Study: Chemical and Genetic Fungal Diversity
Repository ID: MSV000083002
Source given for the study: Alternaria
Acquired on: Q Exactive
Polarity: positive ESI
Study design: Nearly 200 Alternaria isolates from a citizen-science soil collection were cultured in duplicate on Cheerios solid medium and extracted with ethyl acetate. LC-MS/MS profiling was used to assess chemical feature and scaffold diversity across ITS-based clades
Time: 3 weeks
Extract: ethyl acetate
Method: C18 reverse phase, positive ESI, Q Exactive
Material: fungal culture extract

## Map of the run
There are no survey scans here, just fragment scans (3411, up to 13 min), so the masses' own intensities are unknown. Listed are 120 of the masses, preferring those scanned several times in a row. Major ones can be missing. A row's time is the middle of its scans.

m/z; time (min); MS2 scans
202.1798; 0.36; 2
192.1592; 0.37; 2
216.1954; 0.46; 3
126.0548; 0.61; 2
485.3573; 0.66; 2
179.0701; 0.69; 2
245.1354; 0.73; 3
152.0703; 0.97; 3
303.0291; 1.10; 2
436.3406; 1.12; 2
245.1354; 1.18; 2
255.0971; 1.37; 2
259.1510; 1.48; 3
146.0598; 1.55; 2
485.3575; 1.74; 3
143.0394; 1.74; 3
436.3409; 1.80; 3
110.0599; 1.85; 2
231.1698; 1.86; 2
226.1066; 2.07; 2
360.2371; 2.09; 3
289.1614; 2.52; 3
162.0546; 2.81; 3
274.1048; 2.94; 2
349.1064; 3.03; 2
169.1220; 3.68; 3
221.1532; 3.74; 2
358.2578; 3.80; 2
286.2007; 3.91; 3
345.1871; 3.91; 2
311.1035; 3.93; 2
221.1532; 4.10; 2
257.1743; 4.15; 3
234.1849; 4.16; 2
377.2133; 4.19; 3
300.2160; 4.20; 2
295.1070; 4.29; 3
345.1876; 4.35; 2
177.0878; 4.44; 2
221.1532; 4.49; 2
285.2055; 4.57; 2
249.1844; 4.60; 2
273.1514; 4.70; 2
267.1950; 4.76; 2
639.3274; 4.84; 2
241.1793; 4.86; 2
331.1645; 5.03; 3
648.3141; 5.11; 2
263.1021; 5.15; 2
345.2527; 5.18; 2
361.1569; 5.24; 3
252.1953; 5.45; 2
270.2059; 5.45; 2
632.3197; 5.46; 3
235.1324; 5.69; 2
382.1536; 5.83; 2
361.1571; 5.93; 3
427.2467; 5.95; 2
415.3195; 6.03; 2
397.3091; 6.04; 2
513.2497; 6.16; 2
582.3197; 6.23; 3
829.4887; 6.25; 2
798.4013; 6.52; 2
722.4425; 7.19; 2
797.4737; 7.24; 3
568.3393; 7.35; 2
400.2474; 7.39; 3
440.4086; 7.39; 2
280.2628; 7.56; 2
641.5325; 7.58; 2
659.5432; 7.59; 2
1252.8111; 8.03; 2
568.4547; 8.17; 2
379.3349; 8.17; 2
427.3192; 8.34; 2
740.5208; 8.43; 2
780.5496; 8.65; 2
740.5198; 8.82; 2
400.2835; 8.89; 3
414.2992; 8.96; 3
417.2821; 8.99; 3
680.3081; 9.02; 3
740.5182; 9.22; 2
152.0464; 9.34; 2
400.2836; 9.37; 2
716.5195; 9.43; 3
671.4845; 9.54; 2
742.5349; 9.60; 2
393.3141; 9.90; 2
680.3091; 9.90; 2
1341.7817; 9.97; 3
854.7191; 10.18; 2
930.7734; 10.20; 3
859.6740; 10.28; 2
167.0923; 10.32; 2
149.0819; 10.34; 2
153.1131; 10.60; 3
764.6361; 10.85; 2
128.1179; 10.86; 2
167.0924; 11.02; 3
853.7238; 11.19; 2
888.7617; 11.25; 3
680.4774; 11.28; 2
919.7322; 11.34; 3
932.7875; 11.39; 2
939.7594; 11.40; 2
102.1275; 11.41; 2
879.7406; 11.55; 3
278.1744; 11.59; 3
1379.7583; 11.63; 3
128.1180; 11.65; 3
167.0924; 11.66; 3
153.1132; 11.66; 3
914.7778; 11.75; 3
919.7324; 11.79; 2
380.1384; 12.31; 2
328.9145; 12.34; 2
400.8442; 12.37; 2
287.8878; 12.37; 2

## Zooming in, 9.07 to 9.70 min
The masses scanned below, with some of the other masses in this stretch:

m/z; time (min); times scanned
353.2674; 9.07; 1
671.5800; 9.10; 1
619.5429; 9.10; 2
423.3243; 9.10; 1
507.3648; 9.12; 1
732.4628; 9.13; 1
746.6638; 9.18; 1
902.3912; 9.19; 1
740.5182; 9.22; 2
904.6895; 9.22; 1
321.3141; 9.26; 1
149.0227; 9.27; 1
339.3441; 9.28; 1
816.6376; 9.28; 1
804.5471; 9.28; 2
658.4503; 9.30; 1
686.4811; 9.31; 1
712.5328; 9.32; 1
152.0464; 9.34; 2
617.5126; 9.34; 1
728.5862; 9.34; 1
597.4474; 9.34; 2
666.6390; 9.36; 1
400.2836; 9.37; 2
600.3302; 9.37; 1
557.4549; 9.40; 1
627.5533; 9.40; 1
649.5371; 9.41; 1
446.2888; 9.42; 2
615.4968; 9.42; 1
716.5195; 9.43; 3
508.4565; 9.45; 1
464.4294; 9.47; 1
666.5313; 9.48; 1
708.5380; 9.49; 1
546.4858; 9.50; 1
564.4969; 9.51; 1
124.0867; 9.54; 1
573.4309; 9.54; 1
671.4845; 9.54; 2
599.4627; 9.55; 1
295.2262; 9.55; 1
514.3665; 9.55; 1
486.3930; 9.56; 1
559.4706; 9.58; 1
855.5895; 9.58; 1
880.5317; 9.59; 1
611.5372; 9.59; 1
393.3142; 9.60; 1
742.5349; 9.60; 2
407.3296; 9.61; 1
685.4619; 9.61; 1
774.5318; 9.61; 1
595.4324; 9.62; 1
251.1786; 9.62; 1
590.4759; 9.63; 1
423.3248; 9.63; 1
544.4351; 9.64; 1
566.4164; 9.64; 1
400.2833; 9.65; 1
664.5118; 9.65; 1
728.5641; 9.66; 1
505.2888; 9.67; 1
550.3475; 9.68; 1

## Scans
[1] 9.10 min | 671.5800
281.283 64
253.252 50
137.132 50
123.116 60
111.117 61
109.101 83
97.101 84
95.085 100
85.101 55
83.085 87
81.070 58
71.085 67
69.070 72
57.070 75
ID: Ion formula probably C40H79O7+. Confidence 0.50.
Fragment ions: 57.070 C4H9+ | 69.070 C5H9+ | 71.085 C5H11+ | 81.070 C6H9+ | 83.085 C6H11+ | 85.101 C6H13+ | 95.085 C7H11+ | 97.101 C7H13+ | 109.101 C8H13+ | 111.117 C8H15+ | 123.116 C9H15+ | 137.132 C10H17+ | 253.252 C17H33O+ | 281.283 C19H37O+

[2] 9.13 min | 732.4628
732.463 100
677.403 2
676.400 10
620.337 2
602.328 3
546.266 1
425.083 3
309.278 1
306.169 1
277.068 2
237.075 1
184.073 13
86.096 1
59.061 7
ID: Precursor loses C4H8 to 676.400. By mass alone: 86.096 C5H12N+, 59.061 C2H7N2+.

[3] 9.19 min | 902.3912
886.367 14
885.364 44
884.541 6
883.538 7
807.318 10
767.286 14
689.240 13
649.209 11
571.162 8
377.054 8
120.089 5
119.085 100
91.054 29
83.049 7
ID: Ion formula probably C53H62NO8P2+. Confidence 0.58.
Possible structures for C53H58O8P2 [M+NH4]+ (probability): CC(C)(c1ccccc1)c1ccc(OP2(=O)OCC3(CO2)COP(=O)(Oc2ccc(C(C)(C)c4ccccc4)cc2C(C)(C)c2ccccc2)OC3)c(C(C)(C)c2ccccc2)c1, p=46% | other, p=54%
Fragment ions: 83.049 C5H7O+ | 91.054 C7H7+ | 119.085 C9H11+ | 377.054 C14H19O8P2+ | 571.162 C29H33O8P2+ | 649.209 C35H39O8P2+ | 689.240 C38H43O8P2+ | 767.286 C44H49O8P2+ | 807.318 C47H53O8P2+ | 885.364 C53H59O8P2+

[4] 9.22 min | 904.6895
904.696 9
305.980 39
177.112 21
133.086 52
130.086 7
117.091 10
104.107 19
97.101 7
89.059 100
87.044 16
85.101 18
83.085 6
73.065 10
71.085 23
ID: Ion C46H98NO15+, likely [M+NH4]+ of C46H94O15; structure open. Confidence 0.91. Class: Organooxygen compounds.
Possible structures for C46H94O15 [M+NH4]+ (probability): CCCCCCCCCCCCCCCCCCOCCOCCOCCOCCOCCOCCOCCOCCOCCOCCOCCOCCOCCOCCO, p=49% | other, p=51%
Fragment ions: 71.085 C5H11+ | 73.065 C4H9O+ | 83.085 C6H11+ | 85.101 C6H13+ | 87.044 C4H7O2+ | 89.059 C4H9O2+ | 97.101 C7H13+ | 117.091 C6H13O2+ | 133.086 C6H13O3+ | 177.112 C8H17O4+ | 904.696 precursor

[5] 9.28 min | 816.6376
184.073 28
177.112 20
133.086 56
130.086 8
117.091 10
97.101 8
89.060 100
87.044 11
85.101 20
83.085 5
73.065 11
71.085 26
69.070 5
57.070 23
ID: Ion C42H90NO13+, likely [M+NH4]+ of C42H86O13; structure open. Confidence 0.95. Class: Organooxygen compounds.
Possible structures for C42H86O13 [M+NH4]+ (probability): CCCCCCCCCCCCCCCCCCOCCOCCOCCOCCOCCOCCOCCOCCOCCOCCOCCOCCO, p=49% | other, p=51%
Fragment ions: 57.070 C4H9+ | 69.070 C5H9+ | 71.085 C5H11+ | 73.065 C4H9O+ | 83.085 C6H11+ | 85.101 C6H13+ | 87.044 C4H7O2+ | 89.060 C4H9O2+ | 97.101 C7H13+ | 117.091 C6H13O2+ | 133.086 C6H13O3+ | 177.112 C8H17O4+

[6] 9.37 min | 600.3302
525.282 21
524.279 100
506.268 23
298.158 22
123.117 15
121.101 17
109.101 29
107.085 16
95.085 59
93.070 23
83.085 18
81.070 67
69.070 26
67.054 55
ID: Formula candidates: C37H46NO6+, score 0.86. If C37H46NO6+: fragment formulas: 524.279 C34H38NO4+, 506.268 C34H36NO3+, 298.158 C22H20N+, 123.117 C9H15+, 121.101 C9H13+, 109.101 C8H13+, 107.085 C8H11+, 95.085 C7H11+, 93.070 C7H9+, 83.085 C6H11+, 81.070 C6H9+, 69.070 C5H9+, 67.054 C5H7+.

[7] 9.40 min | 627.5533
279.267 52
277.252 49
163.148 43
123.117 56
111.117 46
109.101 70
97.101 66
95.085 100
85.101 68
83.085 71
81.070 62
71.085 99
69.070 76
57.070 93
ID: Formula candidates: C38H75O6+, score 0.85. The first would be C38H74O6 as [M+H]+. If C38H75O6+: fragment formulas: 279.267 C19H35O+, 277.252 C19H33O+, 163.148 C12H19+, 123.117 C9H15+, 111.117 C8H15+, 109.101 C8H13+, 97.101 C7H13+, 95.085 C7H11+, 85.101 C6H13+, 83.085 C6H11+, 81.070 C6H9+, 71.085 C5H11+, 69.070 C5H9+, 57.070 C4H9+.

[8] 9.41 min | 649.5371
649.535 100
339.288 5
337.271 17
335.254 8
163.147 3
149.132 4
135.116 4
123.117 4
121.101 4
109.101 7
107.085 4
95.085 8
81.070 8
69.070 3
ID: By mass alone: 163.147 C12H19+, 149.132 C11H17+, 135.116 C10H15+, 123.117 C9H15+, 121.101 C9H13+, 109.101 C8H13+, 107.085 C8H11+, 95.085 C7H11+, 81.070 C6H9+, 69.070 C5H9+. Formula candidates: C38H74NaO6+, score 0.08.

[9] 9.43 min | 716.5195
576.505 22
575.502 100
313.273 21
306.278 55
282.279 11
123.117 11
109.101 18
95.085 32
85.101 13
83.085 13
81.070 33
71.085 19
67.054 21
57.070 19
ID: phosphatidylethanolamine; PE 34:2; C39H74NO8P; [M+H]+. Only the total of carbons and double bonds is known.
Fragment ions: 57.070 C4H9+ | 67.054 C5H7+ | 71.085 C5H11+ | 81.070 C6H9+ | 83.085 C6H11+ | 85.101 C6H13+ | 95.085 C7H11+ | 109.101 C8H13+ | 123.117 C9H15+ | 282.279 C18H36NO+ | 306.278 C20H36NO+ | 313.273 C19H37O3+ | 575.502 C37H67O4+

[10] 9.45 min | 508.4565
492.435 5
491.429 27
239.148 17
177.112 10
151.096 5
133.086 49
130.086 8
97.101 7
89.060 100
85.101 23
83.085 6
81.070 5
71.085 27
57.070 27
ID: Ion C28H62NO6+, likely [M+NH4]+ of C28H58O6; structure open. Confidence 0.91.
Possible structures for C28H58O6 [M+NH4]+ (probability): 2-[2-[2-[2-(2-octadecoxyethoxy)ethoxy]ethoxy]ethoxy]ethanol, CCCCCCCCCCCCCCCCCCOCCOCCOCCOCCOCCO, p=49% | other, p=51%
Fragment ions: 57.070 C4H9+ | 71.085 C5H11+ | 81.070 C6H9+ | 83.085 C6H11+ | 85.101 C6H13+ | 97.101 C7H13+ | 151.096 C6H15O4+ | 239.148 C10H23O6+ | 491.429 C28H59O6+

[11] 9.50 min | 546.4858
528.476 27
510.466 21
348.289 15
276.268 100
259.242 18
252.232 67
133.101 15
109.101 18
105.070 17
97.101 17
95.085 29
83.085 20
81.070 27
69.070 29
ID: Ion formula C35H64NO3+; adduct and structure open. Confidence 0.96.
Fragment ions: 69.070 C5H9+ | 81.070 C6H9+ | 83.085 C6H11+ | 95.085 C7H11+ | 97.101 C7H13+ | 105.070 C8H9+ | 109.101 C8H13+ | 133.101 C10H13+ | 252.232 C16H30NO+ | 259.242 C19H31+ | 276.268 C19H34N+ | 348.289 C22H38NO2+ | 510.466 C35H60NO+ | 528.476 C35H62NO2+

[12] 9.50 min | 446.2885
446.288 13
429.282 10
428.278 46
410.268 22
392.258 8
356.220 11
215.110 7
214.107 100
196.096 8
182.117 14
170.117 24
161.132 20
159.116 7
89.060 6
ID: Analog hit: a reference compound | CCC(C)c1c(O)c(C(=O)C2C3C(C)CC(C)CC3C=CC2C2(C)OC2C)c(O)n1C | [M+H]+ | delta +15.9949 | +O. That gives C26H39NO5 ([M+H]+). Probably an extra oxygen (hydroxylated or oxidized form); the site is not known. The scaffold is a hypothesis.
Fragment ions: 159.116 C12H15+ | 161.132 C12H17+ | 170.117 C9H16NO2+ | 182.117 C10H16NO2+ | 196.096 C10H14NO3+ | 214.107 C10H16NO4+ | 356.220 C22H30NO3+ | 410.268 C26H36NO3+ | 428.278 C26H38NO4+ | 446.288 precursor

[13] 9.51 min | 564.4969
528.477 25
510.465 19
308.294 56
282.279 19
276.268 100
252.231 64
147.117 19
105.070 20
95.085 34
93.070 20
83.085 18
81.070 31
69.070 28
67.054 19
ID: Ion formula C35H66NO4+; adduct and structure open. Confidence 1.00.
Fragment ions: 67.054 C5H7+ | 69.070 C5H9+ | 81.070 C6H9+ | 83.085 C6H11+ | 93.070 C7H9+ | 95.085 C7H11+ | 105.070 C8H9+ | 147.117 C11H15+ | 252.231 C16H30NO+ | 276.268 C19H34N+ | 282.279 C18H36NO+ | 308.294 C20H38NO+ | 510.465 C35H60NO+ | 528.477 C35H62NO2+

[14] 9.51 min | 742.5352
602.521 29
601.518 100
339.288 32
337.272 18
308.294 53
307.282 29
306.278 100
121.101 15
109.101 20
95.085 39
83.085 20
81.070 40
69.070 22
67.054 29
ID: Lipid: PE 36:3 (C41H76NO8P, [M+H]+).
Fragment ions: 67.054 C5H7+ | 69.070 C5H9+ | 81.070 C6H9+ | 83.085 C6H11+ | 95.085 C7H11+ | 109.101 C8H13+ | 121.101 C9H13+ | 306.278 C20H36NO+ | 308.294 C20H38NO+ | 337.272 C21H37O3+ | 339.288 C21H39O3+ | 601.518 C39H69O4+

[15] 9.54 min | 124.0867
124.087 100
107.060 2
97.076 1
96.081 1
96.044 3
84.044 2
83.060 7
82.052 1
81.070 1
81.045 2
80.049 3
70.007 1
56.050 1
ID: Ion formula C6H10N3+; adduct and structure open. Confidence 1.00.
Fragment ions: 56.050 C3H6N+ | 80.049 C5H6N+ | 81.045 C4H5N2+ | 83.060 C4H7N2+ | 97.076 C5H9N2+ | 107.060 C6H7N2+ | 124.087 precursor

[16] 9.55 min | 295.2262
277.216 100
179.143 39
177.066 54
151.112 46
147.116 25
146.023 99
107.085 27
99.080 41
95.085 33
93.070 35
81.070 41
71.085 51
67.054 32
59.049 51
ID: Ion formula C18H31O3+; adduct and structure open. Confidence 1.00.
Fragment ions: 59.049 C3H7O+ | 67.054 C5H7+ | 71.085 C5H11+ | 81.070 C6H9+ | 93.070 C7H9+ | 95.085 C7H11+ | 99.080 C6H11O+ | 107.085 C8H11+ | 147.116 C11H15+ | 151.112 C10H15O+ | 179.143 C12H19O+ | 277.216 C18H29O2+

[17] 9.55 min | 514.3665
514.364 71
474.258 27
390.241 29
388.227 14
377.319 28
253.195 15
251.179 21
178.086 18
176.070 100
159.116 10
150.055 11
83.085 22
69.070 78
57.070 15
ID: Formula candidates: C35H48NO2+, score 0.80. If C35H48NO2+: fragment formulas: 390.241 C26H32NO2+, 388.227 C26H30NO2+, 377.319 C28H41+, 253.195 C19H25+, 251.179 C19H23+, 178.086 C10H12NO2+, 176.070 C10H10NO2+, 159.116 C12H15+, 150.055 C8H8NO2+, 83.085 C6H11+, 69.070 C5H9+, 57.070 C4H9+.

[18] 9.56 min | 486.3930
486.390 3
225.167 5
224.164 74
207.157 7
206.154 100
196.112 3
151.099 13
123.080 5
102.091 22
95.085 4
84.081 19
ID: Ion formula probably C31H52NO3+. This ion alone may not settle the call. Confidence 0.64.
Fragment ions: 84.081 C5H10N+ | 95.085 C7H11+ | 102.091 C5H12NO+ | 123.080 C8H11O+ | 151.099 C9H13NO+• | 206.154 C13H20NO+ | 224.164 C13H22NO2+ | 486.390 precursor

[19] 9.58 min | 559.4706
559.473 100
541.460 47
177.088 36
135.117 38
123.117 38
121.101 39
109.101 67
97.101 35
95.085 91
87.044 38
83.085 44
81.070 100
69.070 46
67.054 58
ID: Ion formula probably C36H63O4+. Confidence 0.82.
Fragment ions: 67.054 C5H7+ | 69.070 C5H9+ | 81.070 C6H9+ | 83.085 C6H11+ | 87.044 C4H7O2+ | 95.085 C7H11+ | 97.101 C7H13+ | 109.101 C8H13+ | 121.101 C9H13+ | 123.117 C9H15+ | 135.117 C10H15+ | 541.460 C36H61O3+ | 559.473 precursor

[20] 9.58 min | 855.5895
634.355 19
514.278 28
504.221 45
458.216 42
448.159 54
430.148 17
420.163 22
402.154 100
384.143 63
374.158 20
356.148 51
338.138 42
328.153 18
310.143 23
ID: No annotation.

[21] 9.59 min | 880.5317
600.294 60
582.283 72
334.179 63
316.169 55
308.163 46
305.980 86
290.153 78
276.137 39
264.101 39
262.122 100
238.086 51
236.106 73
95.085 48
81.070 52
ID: By mass alone: 95.085 C7H11+, 81.070 C6H9+.

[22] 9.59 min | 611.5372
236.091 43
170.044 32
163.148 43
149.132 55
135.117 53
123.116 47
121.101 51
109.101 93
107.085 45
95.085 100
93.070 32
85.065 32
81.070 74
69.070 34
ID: Level 4: C41H70O3 | [M+H]+.
Fragment ions: 69.070 C5H9+ | 81.070 C6H9+ | 85.065 C5H9O+ | 93.070 C7H9+ | 95.085 C7H11+ | 107.085 C8H11+ | 109.101 C8H13+ | 121.101 C9H13+ | 123.116 C9H15+ | 135.117 C10H15+ | 149.132 C11H17+ | 163.148 C12H19+

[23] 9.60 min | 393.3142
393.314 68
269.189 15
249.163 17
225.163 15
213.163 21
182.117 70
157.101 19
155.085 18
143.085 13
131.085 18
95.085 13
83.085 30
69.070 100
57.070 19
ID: Ion formula C28H41O+; adduct and structure open. Confidence 0.96. Class: Steroids and steroid derivatives.
Fragment ions: 57.070 C4H9+ | 69.070 C5H9+ | 83.085 C6H11+ | 95.085 C7H11+ | 131.085 C10H11+ | 143.085 C11H11+ | 155.085 C12H11+ | 157.101 C12H13+ | 213.163 C16H21+ | 225.163 C17H21+ | 249.163 C19H21+ | 269.189 C19H25O+ | 393.314 precursor

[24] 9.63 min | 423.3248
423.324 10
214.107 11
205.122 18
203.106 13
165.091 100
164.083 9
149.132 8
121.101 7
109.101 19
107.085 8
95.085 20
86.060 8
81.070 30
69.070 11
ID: Ion formula C29H43O2+; adduct and structure open. Confidence 1.00. Class: Prenol lipids.
Fragment ions: 69.070 C5H9+ | 81.070 C6H9+ | 95.085 C7H11+ | 107.085 C8H11+ | 109.101 C8H13+ | 121.101 C9H13+ | 149.132 C11H17+ | 165.091 C10H13O2+ | 203.106 C13H15O2+ | 205.122 C13H17O2+ | 423.324 precursor

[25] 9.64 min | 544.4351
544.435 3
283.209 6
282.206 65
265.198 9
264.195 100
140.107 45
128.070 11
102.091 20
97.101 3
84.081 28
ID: The ion is best explained as C34H58NO4+.
Fragment ions: 264.195 C16H26NO2+ | 282.206 C16H28NO3+ | 544.435 precursor

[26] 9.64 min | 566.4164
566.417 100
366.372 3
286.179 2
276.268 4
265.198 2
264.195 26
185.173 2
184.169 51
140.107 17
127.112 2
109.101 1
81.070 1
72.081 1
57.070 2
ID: Formula candidates: C29H61NO7P+, score 0.74. The first would be C29H60NO7P as [M+H]+. If C29H61NO7P+: fragments: 366.372 C24H48NO+, 276.268 C19H34N+, 264.195 C16H26NO2+, 184.169 C11H22NO+, 140.107 C8H14NO+, 127.112 C8H15O+.

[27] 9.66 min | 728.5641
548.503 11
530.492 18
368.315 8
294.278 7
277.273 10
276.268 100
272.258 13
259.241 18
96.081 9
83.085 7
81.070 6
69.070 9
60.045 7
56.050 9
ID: [M+H]+ of HexCer 35:2;O3, C41H77NO9. Confidence 0.95.
Fragment ions: 56.050 C3H6N+ | 60.045 C2H6NO+ | 69.070 C5H9+ | 81.070 C6H9+ | 83.085 C6H11+ | 96.081 C6H10N+ | 259.241 C19H31+ | 272.258 C16H34NO2+ | 276.268 C19H34N+ | 294.278 C19H36NO+ | 368.315 C22H42NO3+ | 530.492 C35H64NO2+ | 548.503 C35H66NO3+

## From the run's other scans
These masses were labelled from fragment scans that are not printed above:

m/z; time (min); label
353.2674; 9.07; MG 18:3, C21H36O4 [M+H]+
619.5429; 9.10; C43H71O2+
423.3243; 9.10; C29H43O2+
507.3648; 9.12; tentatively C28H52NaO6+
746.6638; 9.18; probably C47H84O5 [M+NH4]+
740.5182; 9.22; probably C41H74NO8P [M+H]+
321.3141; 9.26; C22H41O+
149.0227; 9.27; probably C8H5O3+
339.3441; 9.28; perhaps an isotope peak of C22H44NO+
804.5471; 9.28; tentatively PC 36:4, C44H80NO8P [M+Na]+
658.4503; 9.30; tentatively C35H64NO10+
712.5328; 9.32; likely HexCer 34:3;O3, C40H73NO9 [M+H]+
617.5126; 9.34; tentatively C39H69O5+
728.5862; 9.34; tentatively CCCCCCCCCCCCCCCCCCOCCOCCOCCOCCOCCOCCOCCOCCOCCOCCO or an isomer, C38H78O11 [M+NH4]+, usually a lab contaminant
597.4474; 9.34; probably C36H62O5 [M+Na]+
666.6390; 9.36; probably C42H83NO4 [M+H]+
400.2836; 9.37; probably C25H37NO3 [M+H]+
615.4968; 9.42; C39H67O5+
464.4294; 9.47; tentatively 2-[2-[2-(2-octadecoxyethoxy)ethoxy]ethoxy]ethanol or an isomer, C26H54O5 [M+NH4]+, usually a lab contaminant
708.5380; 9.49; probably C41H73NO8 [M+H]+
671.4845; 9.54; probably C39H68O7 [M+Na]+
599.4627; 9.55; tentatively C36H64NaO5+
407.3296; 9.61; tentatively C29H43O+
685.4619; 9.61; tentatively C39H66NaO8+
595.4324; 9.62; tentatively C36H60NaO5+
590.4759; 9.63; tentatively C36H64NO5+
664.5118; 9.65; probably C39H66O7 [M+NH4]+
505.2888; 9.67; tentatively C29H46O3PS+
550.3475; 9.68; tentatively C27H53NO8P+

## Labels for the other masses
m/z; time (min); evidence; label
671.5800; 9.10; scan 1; tentatively C40H79O7+
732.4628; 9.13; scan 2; unknown
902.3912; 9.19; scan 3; tentatively C53H62NO8P2+
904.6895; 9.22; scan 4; probably C46H94O15 [M+NH4]+
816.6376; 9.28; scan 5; probably C42H86O13 [M+NH4]+
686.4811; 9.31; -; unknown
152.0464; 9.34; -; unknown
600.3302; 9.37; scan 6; unknown
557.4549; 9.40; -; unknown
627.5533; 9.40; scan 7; unknown
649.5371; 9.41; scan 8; unknown
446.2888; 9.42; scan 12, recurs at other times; probably C26H39NO5 [M+H]+ (perhaps background, or a peak's tail)
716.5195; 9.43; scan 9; PE 34:2, C39H74NO8P [M+H]+
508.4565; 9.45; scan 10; probably C28H58O6 [M+NH4]+
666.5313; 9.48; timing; probably [M+NH4]+ of the molecule that gives 671.4845 (C39H68O7)
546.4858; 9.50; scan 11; C35H64NO3+
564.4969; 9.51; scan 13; C35H66NO4+
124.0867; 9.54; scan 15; C6H10N3+
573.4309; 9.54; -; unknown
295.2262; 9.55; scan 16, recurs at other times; C18H31O3+ (perhaps background, or a peak's tail)
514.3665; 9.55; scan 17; unknown
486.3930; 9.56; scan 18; tentatively C31H52NO3+
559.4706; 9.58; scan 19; tentatively C36H63O4+
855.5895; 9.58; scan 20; unknown
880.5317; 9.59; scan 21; unknown
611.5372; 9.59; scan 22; probably C41H70O3 [M+H]+
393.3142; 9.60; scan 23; C28H41O+
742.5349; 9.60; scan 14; PE 36:3, C41H76NO8P [M+H]+
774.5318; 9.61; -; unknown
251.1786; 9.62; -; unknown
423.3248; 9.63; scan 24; C29H43O2+
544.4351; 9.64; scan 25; C34H58NO4+
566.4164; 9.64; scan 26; unknown
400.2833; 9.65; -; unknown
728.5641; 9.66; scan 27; HexCer 35:2;O3, C41H77NO9 [M+H]+

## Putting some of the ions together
- At 9.54 min, 2 masses probably come from one molecule, C39H68O7: 671.4845 [M+Na]+ and 666.5313 [M+NH4]+.